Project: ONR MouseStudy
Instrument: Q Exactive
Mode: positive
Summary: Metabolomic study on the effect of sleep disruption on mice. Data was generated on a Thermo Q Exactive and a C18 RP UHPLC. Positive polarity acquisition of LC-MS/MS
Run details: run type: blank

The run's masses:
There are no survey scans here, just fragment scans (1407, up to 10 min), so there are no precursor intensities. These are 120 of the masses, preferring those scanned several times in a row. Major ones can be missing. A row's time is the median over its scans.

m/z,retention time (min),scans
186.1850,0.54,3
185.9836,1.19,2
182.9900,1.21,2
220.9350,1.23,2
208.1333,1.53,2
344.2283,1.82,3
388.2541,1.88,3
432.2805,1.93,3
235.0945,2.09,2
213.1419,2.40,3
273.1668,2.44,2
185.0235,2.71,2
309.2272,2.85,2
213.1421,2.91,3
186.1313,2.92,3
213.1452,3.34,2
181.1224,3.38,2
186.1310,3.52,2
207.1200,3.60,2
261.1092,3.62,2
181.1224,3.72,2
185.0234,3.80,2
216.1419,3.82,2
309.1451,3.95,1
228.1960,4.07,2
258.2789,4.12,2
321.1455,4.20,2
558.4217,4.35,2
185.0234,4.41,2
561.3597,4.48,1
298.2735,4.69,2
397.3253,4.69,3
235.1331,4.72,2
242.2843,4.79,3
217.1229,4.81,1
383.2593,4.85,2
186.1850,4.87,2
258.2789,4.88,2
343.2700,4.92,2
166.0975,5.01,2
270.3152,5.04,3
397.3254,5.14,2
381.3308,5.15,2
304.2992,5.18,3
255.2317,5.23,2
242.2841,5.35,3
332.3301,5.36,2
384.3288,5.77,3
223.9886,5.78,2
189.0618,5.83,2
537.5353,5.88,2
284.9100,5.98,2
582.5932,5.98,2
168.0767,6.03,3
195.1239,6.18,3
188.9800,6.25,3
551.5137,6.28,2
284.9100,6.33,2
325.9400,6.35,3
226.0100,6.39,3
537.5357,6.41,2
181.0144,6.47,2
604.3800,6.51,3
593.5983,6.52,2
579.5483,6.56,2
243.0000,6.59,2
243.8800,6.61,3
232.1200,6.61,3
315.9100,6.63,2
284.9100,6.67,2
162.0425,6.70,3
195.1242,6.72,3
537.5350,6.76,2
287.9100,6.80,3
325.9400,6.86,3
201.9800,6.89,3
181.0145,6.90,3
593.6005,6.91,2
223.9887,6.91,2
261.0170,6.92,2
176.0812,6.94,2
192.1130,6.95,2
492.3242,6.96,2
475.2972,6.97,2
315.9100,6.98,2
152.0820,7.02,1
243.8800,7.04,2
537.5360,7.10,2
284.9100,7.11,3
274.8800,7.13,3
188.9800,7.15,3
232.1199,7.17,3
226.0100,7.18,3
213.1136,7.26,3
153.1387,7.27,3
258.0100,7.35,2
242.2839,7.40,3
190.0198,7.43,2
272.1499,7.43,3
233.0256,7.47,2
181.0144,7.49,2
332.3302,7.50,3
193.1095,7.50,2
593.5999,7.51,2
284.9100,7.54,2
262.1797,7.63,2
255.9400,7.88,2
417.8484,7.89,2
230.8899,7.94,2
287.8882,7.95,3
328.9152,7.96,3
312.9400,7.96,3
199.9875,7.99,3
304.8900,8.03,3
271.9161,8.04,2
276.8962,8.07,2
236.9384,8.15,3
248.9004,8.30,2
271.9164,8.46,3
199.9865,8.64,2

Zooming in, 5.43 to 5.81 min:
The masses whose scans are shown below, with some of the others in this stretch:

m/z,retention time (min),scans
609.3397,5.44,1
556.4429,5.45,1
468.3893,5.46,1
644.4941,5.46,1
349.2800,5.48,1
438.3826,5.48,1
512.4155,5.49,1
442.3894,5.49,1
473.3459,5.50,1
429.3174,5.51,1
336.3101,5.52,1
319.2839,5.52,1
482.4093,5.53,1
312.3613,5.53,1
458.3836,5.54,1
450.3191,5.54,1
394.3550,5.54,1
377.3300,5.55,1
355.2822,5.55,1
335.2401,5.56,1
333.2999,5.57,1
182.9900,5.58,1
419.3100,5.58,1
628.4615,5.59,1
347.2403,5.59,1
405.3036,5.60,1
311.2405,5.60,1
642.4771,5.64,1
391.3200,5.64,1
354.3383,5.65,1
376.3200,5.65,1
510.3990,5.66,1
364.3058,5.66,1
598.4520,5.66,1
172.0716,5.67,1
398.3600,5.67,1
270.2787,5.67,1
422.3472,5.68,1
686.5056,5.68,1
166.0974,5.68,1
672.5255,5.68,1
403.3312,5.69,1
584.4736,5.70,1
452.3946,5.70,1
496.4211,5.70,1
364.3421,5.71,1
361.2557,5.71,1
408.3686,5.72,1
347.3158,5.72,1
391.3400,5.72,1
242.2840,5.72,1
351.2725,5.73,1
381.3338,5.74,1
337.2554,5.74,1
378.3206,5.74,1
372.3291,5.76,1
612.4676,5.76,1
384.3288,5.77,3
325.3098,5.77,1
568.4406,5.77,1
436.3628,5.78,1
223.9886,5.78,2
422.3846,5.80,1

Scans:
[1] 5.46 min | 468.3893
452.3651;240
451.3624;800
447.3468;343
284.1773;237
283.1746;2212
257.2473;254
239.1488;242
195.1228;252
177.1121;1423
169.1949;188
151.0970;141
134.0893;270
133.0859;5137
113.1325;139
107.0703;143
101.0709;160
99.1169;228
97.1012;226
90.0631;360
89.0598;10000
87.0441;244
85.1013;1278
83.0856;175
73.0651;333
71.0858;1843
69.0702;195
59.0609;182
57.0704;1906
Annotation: [M+NH4]+ of C24H50O7; a weak lead is Hexaethylene glycol monododecyl ether, CCCCCCCCCCCCOCCOCCOCCOCCOCCOCCO or something close to it.
Assigned peaks:
- m/z 57.0704 C4H9+
- m/z 71.0858 C5H11+
- m/z 85.1013 C6H13+
- m/z 283.1746 C12H27O7+
- m/z 451.3624 C24H51O7+

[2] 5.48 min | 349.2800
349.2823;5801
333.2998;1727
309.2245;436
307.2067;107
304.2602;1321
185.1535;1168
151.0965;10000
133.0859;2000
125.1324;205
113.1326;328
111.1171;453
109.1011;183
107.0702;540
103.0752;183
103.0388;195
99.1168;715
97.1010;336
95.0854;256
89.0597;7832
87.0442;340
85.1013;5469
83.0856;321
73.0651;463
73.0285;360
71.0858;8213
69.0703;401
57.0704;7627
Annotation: Neutral losses: CH3NO to 304.2602. By mass alone: 107.0702 C4H11O3+, 99.1168 C7H15+, 89.0597 C4H9O2+, 85.1013 C6H13+, 71.0858 C5H11+, 57.0704 C4H9+. Often a marker: 89.0597 (polyethylene glycol unit); isomers are possible. Ranked ion formulas (unconfirmed): C16H37N4O4+ 0.13.

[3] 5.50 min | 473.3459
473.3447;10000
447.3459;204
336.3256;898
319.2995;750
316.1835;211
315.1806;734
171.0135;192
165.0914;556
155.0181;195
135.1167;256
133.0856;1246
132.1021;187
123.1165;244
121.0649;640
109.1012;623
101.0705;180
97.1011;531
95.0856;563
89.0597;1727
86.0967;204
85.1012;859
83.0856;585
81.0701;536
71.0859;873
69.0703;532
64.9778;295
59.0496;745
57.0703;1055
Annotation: Comes out with scan 1, and together they fit one molecule, C24H50O7, as [M+NH4]+ there and [M+Na]+ here. Without that clue: By mass alone: 135.1167 C10H15+, 132.1021 C6H14NO2+, 123.1165 C9H15+, 109.1012 C8H13+, 101.0705 C4H9N2O+, 97.1011 C7H13+, 95.0856 C7H11+, 89.0597 C4H9O2+, 86.0967 C5H12N+, 85.1012 C6H13+, 83.0856 C6H11+, 81.0701 C6H9+, 71.0859 C5H11+, 69.0703 C5H9+, 59.0496 C3H7O+, 57.0703 C4H9+. Often a marker: 89.0597 (polyethylene glycol unit); isomers are possible.

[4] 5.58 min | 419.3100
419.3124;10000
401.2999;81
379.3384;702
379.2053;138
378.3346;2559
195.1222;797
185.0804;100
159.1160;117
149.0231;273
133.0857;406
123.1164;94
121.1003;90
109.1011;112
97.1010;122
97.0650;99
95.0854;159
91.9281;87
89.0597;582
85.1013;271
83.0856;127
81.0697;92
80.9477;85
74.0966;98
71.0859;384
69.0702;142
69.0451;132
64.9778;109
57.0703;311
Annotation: By mass alone: 95.0854 C7H11+, 89.0597 C4H9O2+, 85.1013 C6H13+, 71.0859 C5H11+, 69.0702 C5H9+, 69.0451 C3H5N2+, 57.0703 C4H9+. Often a marker: 89.0597 (polyethylene glycol unit); isomers are possible.

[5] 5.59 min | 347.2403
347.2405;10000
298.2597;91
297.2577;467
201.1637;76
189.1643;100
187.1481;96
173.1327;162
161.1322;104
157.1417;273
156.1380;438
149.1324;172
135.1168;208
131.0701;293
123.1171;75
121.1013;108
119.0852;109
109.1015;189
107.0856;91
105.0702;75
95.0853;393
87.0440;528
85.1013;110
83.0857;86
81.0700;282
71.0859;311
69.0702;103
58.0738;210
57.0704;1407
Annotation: By mass alone: 173.1327 C13H17+, 161.1322 C12H17+, 149.1324 C11H17+, 135.1168 C10H15+, 123.1171 C9H15+, 121.1013 C9H13+, 119.0852 C9H11+, 109.1015 C8H13+, 107.0856 C8H11+, 105.0702 C8H9+, 95.0853 C7H11+, 87.0440 C4H7O2+, 85.1013 C6H13+, 83.0857 C6H11+, 81.0700 C6H9+, 71.0859 C5H11+, 69.0702 C5H9+, 57.0704 C4H9+.

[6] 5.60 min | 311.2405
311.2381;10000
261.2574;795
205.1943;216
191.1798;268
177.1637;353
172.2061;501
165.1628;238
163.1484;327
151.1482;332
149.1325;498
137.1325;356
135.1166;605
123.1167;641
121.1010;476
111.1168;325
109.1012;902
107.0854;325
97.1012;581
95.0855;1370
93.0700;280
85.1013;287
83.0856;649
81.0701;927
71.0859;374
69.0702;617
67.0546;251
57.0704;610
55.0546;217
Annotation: By mass alone: 172.2061 C11H26N+, 163.1484 C12H19+, 151.1482 C11H19+, 149.1325 C11H17+, 137.1325 C10H17+, 135.1166 C10H15+, 123.1167 C9H15+, 121.1010 C9H13+, 111.1168 C8H15+, 109.1012 C8H13+, 107.0854 C8H11+, 97.1012 C7H13+, 95.0855 C7H11+, 93.0700 C7H9+, 85.1013 C6H13+, 83.0856 C6H11+, 81.0701 C6H9+, 71.0859 C5H11+, 69.0702 C5H9+, 67.0546 C5H7+, 57.0704 C4H9+, 55.0546 C4H7+. Ranked ion formulas (unconfirmed): C19H35OS+ 0.20.

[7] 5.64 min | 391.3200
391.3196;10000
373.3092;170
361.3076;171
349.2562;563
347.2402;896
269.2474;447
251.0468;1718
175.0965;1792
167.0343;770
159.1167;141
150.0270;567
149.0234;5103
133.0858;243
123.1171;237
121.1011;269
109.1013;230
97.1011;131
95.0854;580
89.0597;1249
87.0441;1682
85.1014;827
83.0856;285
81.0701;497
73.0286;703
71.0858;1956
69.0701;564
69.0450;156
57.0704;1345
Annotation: Tentative composition C25H43O3+.

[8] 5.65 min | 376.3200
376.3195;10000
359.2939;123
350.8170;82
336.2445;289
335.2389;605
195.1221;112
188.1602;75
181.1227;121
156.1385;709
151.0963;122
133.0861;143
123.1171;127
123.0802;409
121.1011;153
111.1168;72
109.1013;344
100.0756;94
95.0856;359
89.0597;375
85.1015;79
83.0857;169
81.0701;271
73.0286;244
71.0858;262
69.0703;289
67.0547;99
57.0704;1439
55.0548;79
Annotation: Tentative composition C22H43NNaO2+.
Assigned peaks:
- m/z 55.0548 C4H7+
- m/z 57.0704 C4H9+
- m/z 67.0547 C5H7+
- m/z 69.0703 C5H9+
- m/z 71.0858 C5H11+
- m/z 73.0286 C3H5O2+
- m/z 81.0701 C6H9+
- m/z 83.0857 C6H11+
- m/z 85.1015 C6H13+
- m/z 95.0856 C7H11+
- m/z 100.0756 C5H10NO+
- m/z 109.1013 C8H13+
- m/z 111.1168 C8H15+
- m/z 121.1011 C9H13+
- m/z 123.0802 C8H11O+
- m/z 123.1171 C9H15+
- m/z 156.1385 C9H18NO+
- m/z 181.1227 C11H17O2+
- m/z 359.2939 C22H40NaO2+
- m/z 376.3195 C22H43NNaO2+ (precursor)

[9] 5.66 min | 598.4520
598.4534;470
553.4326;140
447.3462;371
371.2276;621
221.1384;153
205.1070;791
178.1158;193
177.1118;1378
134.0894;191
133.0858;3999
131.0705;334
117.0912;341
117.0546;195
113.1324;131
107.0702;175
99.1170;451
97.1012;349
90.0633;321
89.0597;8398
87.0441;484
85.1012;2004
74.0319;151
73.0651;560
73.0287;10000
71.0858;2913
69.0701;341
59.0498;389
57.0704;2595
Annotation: Ion C30H64NO10+, likely [M+NH4]+ of C30H60O10; structure open. Class: Carboxylic acids and derivatives.
Possible structures for C30H60O10 [M+NH4]+ (probability):
- 18% CCCCCCCCCCCCCOCCOCCOCCOCCOCCOCCOCCOCCOC=O (in silico)
- 4% CCCCCCCCCCCCCOCCOCCOCCOCCOCCOCCOCCOCCC(=O)O
- 78% not listed
Assigned peaks:
- m/z 57.0704 C4H9+
- m/z 71.0858 C5H11+
- m/z 73.0287 C3H5O2+
- m/z 73.0651 C4H9O+
- m/z 85.1012 C6H13+
- m/z 87.0441 C4H7O2+
- m/z 89.0597 C4H9O2+
- m/z 99.1170 C7H15+
- m/z 133.0858 C6H13O3+
- m/z 177.1118 C8H17O4+
- m/z 205.1070 C9H17O5+
- m/z 371.2276 C16H35O9+
- m/z 598.4534 C30H64NO10+ (precursor)

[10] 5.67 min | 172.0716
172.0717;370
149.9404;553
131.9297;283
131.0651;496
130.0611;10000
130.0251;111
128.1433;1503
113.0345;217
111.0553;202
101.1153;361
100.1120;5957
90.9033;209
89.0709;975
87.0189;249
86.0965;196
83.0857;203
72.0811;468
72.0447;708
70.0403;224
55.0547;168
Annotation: Ion C6H10N3O3+, likely [M+H]+ of C6H9N3O3; structure open.
Possible structures for C6H9N3O3 [M+H]+ (probability):
- 11% 1-[2-(nitromethylidene)imidazolidin-1-yl]ethanone, CC(=O)N1CCNC1=C[N+](=O)[O-]
- 89% not listed
Assigned peaks:
- m/z 72.0447 C3H6NO+
- m/z 72.0811 C4H10N+
- m/z 89.0709 C3H9N2O+
- m/z 130.0611 C4H8N3O2+
- m/z 172.0717 C6H10N3O3+ (precursor)

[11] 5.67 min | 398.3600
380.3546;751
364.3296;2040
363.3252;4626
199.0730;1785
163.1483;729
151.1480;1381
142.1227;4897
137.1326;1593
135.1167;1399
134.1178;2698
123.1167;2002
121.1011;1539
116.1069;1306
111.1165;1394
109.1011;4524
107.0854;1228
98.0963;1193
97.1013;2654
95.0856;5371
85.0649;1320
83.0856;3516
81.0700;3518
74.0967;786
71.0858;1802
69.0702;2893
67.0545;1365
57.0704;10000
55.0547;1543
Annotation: Tentative composition C24H48NO3+.
Assigned peaks:
- m/z 55.0547 C4H7+
- m/z 57.0704 C4H9+
- m/z 67.0545 C5H7+
- m/z 69.0702 C5H9+
- m/z 71.0858 C5H11+
- m/z 81.0700 C6H9+
- m/z 83.0856 C6H11+
- m/z 85.0649 C5H9O+
- m/z 95.0856 C7H11+
- m/z 97.1013 C7H13+
- m/z 107.0854 C8H11+
- m/z 109.1011 C8H13+
- m/z 111.1165 C8H15+
- m/z 121.1011 C9H13+
- m/z 123.1167 C9H15+
- m/z 135.1167 C10H15+
- m/z 137.1326 C10H17+
- m/z 151.1480 C11H19+
- m/z 163.1483 C12H19+
- m/z 363.3252 C24H43O2+
- m/z 380.3546 C24H46NO2+

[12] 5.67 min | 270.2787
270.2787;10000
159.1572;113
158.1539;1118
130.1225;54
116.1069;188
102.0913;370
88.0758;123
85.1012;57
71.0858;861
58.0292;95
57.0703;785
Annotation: Ion C17H36NO+, likely [M+H]+ of C17H35NO; structure open.
Possible structures for C17H35NO [M+H]+ (probability):
- 28% N,N-bis(2-ethylhexyl)formamide, CCCCC(CC)CN(C=O)CC(CC)CCCC
- 6% N,N-dioctylformamide, CCCCCCCCN(C=O)CCCCCCCC
- 4% N-octylnonanamide, CCCCCCCCNC(=O)CCCCCCCC
- 62% not listed
Assigned peaks:
- m/z 57.0703 C4H9+
- m/z 58.0292 C2H4NO+
- m/z 71.0858 C5H11+
- m/z 85.1012 C6H13+
- m/z 88.0758 C4H10NO+
- m/z 102.0913 C5H12NO+
- m/z 116.1069 C6H14NO+
- m/z 130.1225 C7H16NO+
- m/z 158.1539 C9H20NO+
- m/z 270.2787 C17H36NO+ (precursor)

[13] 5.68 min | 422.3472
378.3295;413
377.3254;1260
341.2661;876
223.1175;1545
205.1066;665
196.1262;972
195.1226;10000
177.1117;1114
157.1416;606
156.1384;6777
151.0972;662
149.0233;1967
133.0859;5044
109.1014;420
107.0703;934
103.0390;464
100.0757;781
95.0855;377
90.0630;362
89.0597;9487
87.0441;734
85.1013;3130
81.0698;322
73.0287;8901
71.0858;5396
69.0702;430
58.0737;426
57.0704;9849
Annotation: Composition C22H48NO6+; not identified further. Class: Carboxylic acids and derivatives.
Assigned peaks:
- m/z 57.0704 C4H9+
- m/z 69.0702 C5H9+
- m/z 71.0858 C5H11+
- m/z 73.0287 C3H5O2+
- m/z 85.1013 C6H13+
- m/z 87.0441 C4H7O2+
- m/z 103.0390 C4H7O3+
- m/z 107.0703 C4H11O3+
- m/z 109.1014 C8H13+
- m/z 151.0972 C6H15O4+
- m/z 156.1384 C9H18NO+
- m/z 195.1226 C8H19O5+
- m/z 205.1066 C9H17O5+
- m/z 223.1175 C9H19O6+
- m/z 377.3254 C21H45O5+

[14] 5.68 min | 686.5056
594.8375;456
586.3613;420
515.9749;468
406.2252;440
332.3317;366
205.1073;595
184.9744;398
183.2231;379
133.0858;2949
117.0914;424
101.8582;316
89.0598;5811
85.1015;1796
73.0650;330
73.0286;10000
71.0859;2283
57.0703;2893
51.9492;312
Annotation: Ion C34H72NO12+, likely [M+NH4]+ of C34H68O12; structure open. Class: Carboxylic acids and derivatives.
Possible structures for C34H68O12 [M+NH4]+ (probability):
- 17% CCCCCCCCCCCCCOCCOCCOCCOCCOCCOCCOCCOCCOCCOCCC(=O)O
- 12% CCCCCCCCCCCCCOCCOCCOCCOCCOCCOCCOCCOCCOCCOCCOC=O (in silico)
- 71% not listed
Assigned peaks:
- m/z 57.0703 C4H9+
- m/z 71.0859 C5H11+
- m/z 73.0286 C3H5O2+
- m/z 85.1015 C6H13+
- m/z 89.0598 C4H9O2+
- m/z 117.0914 C6H13O2+
- m/z 133.0858 C6H13O3+
- m/z 205.1073 C9H17O5+

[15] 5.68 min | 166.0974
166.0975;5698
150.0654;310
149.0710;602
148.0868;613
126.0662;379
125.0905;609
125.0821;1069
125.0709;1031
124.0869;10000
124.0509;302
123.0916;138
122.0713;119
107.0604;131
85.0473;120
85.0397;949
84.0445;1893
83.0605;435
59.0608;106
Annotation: Ion C8H12N3O+, likely [M+H]+ of C8H11N3O; structure open.
Possible structures for C8H11N3O [M+H]+ (probability):
- 9% N-(2,5-dimethylpyrimidin-4-yl)acetamide, CC(=O)Nc1nc(C)ncc1C (in silico)
- 4% CC(=O)Nc1cnc(C)nc1C (in silico)
- 4% CC(=O)Nc1nc(C)cnc1C (in silico)
- 83% not listed
Assigned peaks:
- m/z 83.0605 C4H7N2+
- m/z 84.0445 C4H6NO+
- m/z 85.0397 C3H5N2O+
- m/z 124.0869 C6H10N3+
- m/z 125.0709 C6H9N2O+
- m/z 148.0868 C8H10N3+
- m/z 149.0710 C8H9N2O+
- m/z 166.0975 C8H12N3O+ (precursor)

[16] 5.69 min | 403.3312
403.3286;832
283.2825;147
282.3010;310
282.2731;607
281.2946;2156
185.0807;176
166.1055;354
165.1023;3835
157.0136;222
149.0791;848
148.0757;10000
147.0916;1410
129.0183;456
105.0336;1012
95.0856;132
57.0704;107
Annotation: Ion C25H43N2O2+, likely [M+H]+ of C25H42N2O2; structure open. Class: Benzene and substituted derivatives.
Assigned peaks:
- m/z 105.0336 C7H5O+
- m/z 147.0916 C9H11N2+
- m/z 148.0757 C9H10NO+
- m/z 165.1023 C9H13N2O+
- m/z 281.2946 C18H37N2+
- m/z 403.3286 C25H43N2O2+ (precursor)

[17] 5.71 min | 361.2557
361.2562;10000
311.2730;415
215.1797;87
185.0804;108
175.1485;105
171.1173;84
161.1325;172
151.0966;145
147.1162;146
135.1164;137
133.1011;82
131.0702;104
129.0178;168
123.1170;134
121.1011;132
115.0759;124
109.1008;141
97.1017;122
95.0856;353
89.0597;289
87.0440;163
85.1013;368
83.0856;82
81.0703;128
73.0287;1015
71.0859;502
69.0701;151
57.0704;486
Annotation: By mass alone: 171.1173 C13H15+, 161.1325 C12H17+, 147.1162 C11H15+, 135.1164 C10H15+, 133.1011 C10H13+, 123.1170 C9H15+, 121.1011 C9H13+, 115.0759 C6H11O2+, 109.1008 C8H13+, 97.1017 C7H13+, 95.0856 C7H11+, 89.0597 C4H9O2+, 87.0440 C4H7O2+, 85.1013 C6H13+, 83.0856 C6H11+, 81.0703 C6H9+, 73.0287 C3H5O2+, 71.0859 C5H11+, 69.0701 C5H9+, 57.0704 C4H9+. Often a marker: 89.0597 (polyethylene glycol unit); isomers are possible.

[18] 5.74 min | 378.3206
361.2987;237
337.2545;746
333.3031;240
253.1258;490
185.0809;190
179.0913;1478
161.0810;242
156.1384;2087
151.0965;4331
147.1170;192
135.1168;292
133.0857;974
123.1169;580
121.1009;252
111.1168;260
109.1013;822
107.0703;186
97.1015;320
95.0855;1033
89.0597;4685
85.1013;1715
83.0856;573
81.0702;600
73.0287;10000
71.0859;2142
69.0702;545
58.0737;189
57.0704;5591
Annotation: Composition C20H44NO5+; not identified further.
Assigned peaks:
- m/z 57.0704 C4H9+
- m/z 69.0702 C5H9+
- m/z 71.0859 C5H11+
- m/z 73.0287 C3H5O2+
- m/z 81.0702 C6H9+
- m/z 83.0856 C6H11+
- m/z 85.1013 C6H13+
- m/z 95.0855 C7H11+
- m/z 109.1013 C8H13+
- m/z 123.1169 C9H15+
- m/z 151.0965 C6H15O4+
- m/z 156.1384 C9H18NO+
- m/z 179.0913 C7H15O5+

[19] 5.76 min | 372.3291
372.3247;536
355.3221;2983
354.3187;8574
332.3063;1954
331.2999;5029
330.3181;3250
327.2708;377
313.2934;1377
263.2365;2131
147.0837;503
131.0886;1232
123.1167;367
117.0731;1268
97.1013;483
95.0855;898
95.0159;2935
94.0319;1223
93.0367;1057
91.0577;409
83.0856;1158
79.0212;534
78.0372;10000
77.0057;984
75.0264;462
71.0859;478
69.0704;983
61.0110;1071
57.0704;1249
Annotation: Neutral losses: H2O to 354.3187, C2H2O to 330.3181. By mass alone: 95.0855 C7H11+, 83.0856 C6H11+, 69.0704 C5H9+, 57.0704 C4H9+.

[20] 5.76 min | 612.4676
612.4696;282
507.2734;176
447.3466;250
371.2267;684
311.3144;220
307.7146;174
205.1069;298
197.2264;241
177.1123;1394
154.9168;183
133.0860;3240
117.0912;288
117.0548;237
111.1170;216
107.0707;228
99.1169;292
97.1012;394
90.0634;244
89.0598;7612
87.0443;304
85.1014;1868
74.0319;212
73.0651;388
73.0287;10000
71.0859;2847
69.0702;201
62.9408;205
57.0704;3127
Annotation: Ion C31H66NO10+, likely [M+NH4]+ of C31H62O10; structure open.
Assigned peaks:
- m/z 57.0704 C4H9+
- m/z 71.0859 C5H11+
- m/z 73.0287 C3H5O2+
- m/z 85.1014 C6H13+
- m/z 89.0598 C4H9O2+
- m/z 133.0860 C6H13O3+
- m/z 177.1123 C8H17O4+
- m/z 371.2267 C16H35O9+
- m/z 612.4696 C31H66NO10+ (precursor)

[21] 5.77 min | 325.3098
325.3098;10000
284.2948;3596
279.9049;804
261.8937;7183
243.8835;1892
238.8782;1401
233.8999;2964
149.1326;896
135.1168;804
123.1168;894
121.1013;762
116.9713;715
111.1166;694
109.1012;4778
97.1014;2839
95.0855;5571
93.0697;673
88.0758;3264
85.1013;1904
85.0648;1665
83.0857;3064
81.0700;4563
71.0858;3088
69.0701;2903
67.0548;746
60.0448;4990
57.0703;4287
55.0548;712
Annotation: Composition C21H41O2+; not identified further.
Assigned peaks:
- m/z 55.0548 C4H7+
- m/z 57.0703 C4H9+
- m/z 67.0548 C5H7+
- m/z 69.0701 C5H9+
- m/z 71.0858 C5H11+
- m/z 81.0700 C6H9+
- m/z 83.0857 C6H11+
- m/z 85.0648 C5H9O+
- m/z 85.1013 C6H13+
- m/z 93.0697 C7H9+
- m/z 95.0855 C7H11+
- m/z 97.1014 C7H13+
- m/z 109.1012 C8H13+
- m/z 111.1166 C8H15+
- m/z 121.1013 C9H13+
- m/z 123.1168 C9H15+
- m/z 135.1168 C10H15+
- m/z 149.1326 C11H17+
- m/z 325.3098 C21H41O2+ (precursor)

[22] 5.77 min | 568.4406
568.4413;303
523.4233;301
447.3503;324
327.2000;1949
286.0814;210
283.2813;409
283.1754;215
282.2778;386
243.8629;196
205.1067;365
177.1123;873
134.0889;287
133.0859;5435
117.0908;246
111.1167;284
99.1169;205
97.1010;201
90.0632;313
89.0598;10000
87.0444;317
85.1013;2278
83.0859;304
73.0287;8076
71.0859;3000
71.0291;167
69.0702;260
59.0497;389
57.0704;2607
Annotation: Ion C29H62NO9+, likely [M+NH4]+ of C29H58O9; structure open. Class: Carboxylic acids and derivatives.
Assigned peaks:
- m/z 57.0704 C4H9+
- m/z 71.0859 C5H11+
- m/z 73.0287 C3H5O2+
- m/z 85.1013 C6H13+
- m/z 89.0598 C4H9O2+
- m/z 133.0859 C6H13O3+
- m/z 177.1123 C8H17O4+
- m/z 327.2000 C14H31O8+
- m/z 568.4413 C29H62NO9+ (precursor)

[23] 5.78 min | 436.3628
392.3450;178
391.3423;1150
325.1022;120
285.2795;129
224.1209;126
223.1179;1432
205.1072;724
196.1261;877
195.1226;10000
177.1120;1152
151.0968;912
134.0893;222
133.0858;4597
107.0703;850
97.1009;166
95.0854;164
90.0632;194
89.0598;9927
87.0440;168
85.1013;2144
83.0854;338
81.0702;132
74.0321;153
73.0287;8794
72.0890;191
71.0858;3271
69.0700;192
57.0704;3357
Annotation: Ion C23H50NO6+, likely [M+NH4]+ of C23H46O6; structure open. Class: Carboxylic acids and derivatives.
Possible structures for C23H46O6 [M+NH4]+ (probability):
- 21% CCCCCCCCCCCCCCOCCOCCOCCOCCOC=O (in silico)
- 79% not listed
Assigned peaks:
- m/z 57.0704 C4H9+
- m/z 71.0858 C5H11+
- m/z 73.0287 C3H5O2+
- m/z 85.1013 C6H13+
- m/z 107.0703 C4H11O3+
- m/z 151.0968 C6H15O4+
- m/z 195.1226 C8H19O5+
- m/z 205.1072 C9H17O5+
- m/z 223.1179 C9H19O6+
- m/z 391.3423 C22H47O5+

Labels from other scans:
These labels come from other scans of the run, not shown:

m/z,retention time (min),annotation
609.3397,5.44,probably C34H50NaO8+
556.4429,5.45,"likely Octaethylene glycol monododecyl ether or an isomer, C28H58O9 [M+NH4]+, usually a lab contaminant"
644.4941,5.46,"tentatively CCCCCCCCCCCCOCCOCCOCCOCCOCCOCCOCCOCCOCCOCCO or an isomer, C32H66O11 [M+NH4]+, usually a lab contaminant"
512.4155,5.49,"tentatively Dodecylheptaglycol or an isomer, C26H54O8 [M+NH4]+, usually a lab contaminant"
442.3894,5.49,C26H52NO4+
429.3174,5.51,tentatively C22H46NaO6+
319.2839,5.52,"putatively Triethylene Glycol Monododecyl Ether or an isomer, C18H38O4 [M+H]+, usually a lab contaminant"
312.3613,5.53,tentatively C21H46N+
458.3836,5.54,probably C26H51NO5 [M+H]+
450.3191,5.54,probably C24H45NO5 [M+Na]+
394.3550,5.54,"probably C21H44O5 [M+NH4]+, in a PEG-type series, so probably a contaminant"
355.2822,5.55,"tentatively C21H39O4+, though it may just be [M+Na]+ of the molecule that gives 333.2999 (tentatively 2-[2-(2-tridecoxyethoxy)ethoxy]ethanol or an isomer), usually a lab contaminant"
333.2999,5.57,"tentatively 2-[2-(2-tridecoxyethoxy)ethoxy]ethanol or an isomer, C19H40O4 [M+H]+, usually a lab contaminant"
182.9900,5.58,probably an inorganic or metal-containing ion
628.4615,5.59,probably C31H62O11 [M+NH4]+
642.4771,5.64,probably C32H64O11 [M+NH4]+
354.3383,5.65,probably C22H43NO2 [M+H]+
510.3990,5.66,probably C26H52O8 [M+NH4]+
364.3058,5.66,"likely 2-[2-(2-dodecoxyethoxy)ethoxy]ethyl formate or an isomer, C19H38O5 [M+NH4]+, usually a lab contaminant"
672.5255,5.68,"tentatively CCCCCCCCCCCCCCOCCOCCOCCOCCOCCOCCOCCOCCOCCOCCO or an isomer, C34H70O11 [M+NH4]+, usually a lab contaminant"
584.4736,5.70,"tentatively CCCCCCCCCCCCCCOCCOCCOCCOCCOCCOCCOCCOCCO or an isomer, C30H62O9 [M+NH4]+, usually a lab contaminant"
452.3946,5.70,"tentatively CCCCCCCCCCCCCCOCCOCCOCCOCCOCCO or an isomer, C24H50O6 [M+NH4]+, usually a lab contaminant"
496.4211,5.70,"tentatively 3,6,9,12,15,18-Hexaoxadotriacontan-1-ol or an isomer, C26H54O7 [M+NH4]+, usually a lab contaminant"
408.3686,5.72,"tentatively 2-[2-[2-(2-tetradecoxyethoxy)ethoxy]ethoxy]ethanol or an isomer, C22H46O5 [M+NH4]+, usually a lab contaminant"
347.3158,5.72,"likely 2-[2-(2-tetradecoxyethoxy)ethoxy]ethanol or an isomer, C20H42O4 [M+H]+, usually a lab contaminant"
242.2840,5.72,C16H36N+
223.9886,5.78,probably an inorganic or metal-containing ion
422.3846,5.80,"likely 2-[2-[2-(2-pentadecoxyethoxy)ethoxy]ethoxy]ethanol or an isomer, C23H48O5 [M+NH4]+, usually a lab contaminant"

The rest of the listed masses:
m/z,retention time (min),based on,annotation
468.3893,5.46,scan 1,"tentatively Hexaethylene glycol monododecyl ether or an isomer, C24H50O7 [M+NH4]+, usually a lab contaminant"
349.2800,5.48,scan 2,unknown
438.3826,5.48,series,"likely a PEG-type polymer or detergent, in a series with steps of C2H4O"
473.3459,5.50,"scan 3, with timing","probably [M+Na]+ of the molecule that gives 468.3893 (tentatively Hexaethylene glycol monododecyl ether or an isomer), usually a lab contaminant"
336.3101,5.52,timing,"probably [M+NH4]+ of the molecule that gives 319.2839 (putatively Triethylene Glycol Monododecyl Ether or an isomer), usually a lab contaminant"
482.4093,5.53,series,"likely a PEG-type polymer or detergent, in a series with steps of C2H4O"
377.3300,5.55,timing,"probably [M+H]+ of the molecule that gives 394.3550 (C21H44O5), in a PEG-type series, so probably a contaminant"
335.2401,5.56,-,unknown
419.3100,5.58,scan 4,unknown
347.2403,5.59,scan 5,unknown
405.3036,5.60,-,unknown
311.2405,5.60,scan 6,unknown
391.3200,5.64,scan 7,tentatively C25H43O3+
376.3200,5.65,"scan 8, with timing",probably [M+Na]+ of the molecule that gives 354.3383 (C22H43NO2)
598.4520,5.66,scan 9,probably C30H60O10 [M+NH4]+
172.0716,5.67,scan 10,probably C6H9N3O3 [M+H]+
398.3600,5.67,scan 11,tentatively C24H48NO3+
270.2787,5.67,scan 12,probably C17H35NO [M+H]+
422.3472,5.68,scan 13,C22H48NO6+
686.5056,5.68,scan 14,probably C34H68O12 [M+NH4]+
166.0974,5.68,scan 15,probably C8H11N3O [M+H]+
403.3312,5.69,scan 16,probably C25H42N2O2 [M+H]+
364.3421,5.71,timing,"probably [M+NH4]+ of the molecule that gives 347.3158 (likely 2-[2-(2-tetradecoxyethoxy)ethoxy]ethanol or an isomer), usually a lab contaminant"
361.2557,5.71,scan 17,unknown
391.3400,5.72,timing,"probably [M+H]+ of the molecule that gives 408.3686 (C22H46O5), usually a lab contaminant"
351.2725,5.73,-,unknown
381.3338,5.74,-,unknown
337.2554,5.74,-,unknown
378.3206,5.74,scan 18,C20H44NO5+
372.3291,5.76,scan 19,unknown
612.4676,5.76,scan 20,"probably C31H62O10 [M+NH4]+, in a PEG-type series, so probably a contaminant"
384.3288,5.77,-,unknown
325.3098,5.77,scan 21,C21H41O2+
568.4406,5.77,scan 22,"probably C29H58O9 [M+NH4]+, in a PEG-type series, so probably a contaminant"
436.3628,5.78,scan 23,"probably C23H46O6 [M+NH4]+, in a PEG-type series, so probably a contaminant"

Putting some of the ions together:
- At 5.46 min, 2 masses probably come from one molecule, tentatively Hexaethylene glycol monododecyl ether or an isomer (C24H50O7), usually a lab contaminant: 468.3893 [M+NH4]+ and 473.3459 [M+Na]+.
- At 5.52 min, 2 masses probably come from one molecule, putatively Triethylene Glycol Monododecyl Ether or an isomer (C18H38O4), usually a lab contaminant: 319.2839 [M+H]+ and 336.3101 [M+NH4]+.
- At 5.54 min, 2 masses probably come from one molecule, C21H44O5, in a PEG-type series, so probably a contaminant: 394.3550 [M+NH4]+ and 377.3300 [M+H]+.
- At 5.65 min, 2 masses probably come from one molecule, C22H43NO2: 354.3383 [M+H]+ and 376.3200 [M+Na]+.
- At 5.72 min, 2 masses probably come from one molecule, tentatively 2-[2-[2-(2-tetradecoxyethoxy)ethoxy]ethoxy]ethanol or an isomer (C22H46O5), usually a lab contaminant: 408.3686 [M+NH4]+ and 391.3400 [M+H]+.
- At 5.72 min, 2 masses probably come from one molecule, likely 2-[2-(2-tetradecoxyethoxy)ethoxy]ethanol or an isomer (C20H42O4), usually a lab contaminant: 347.3158 [M+H]+ and 364.3421 [M+NH4]+.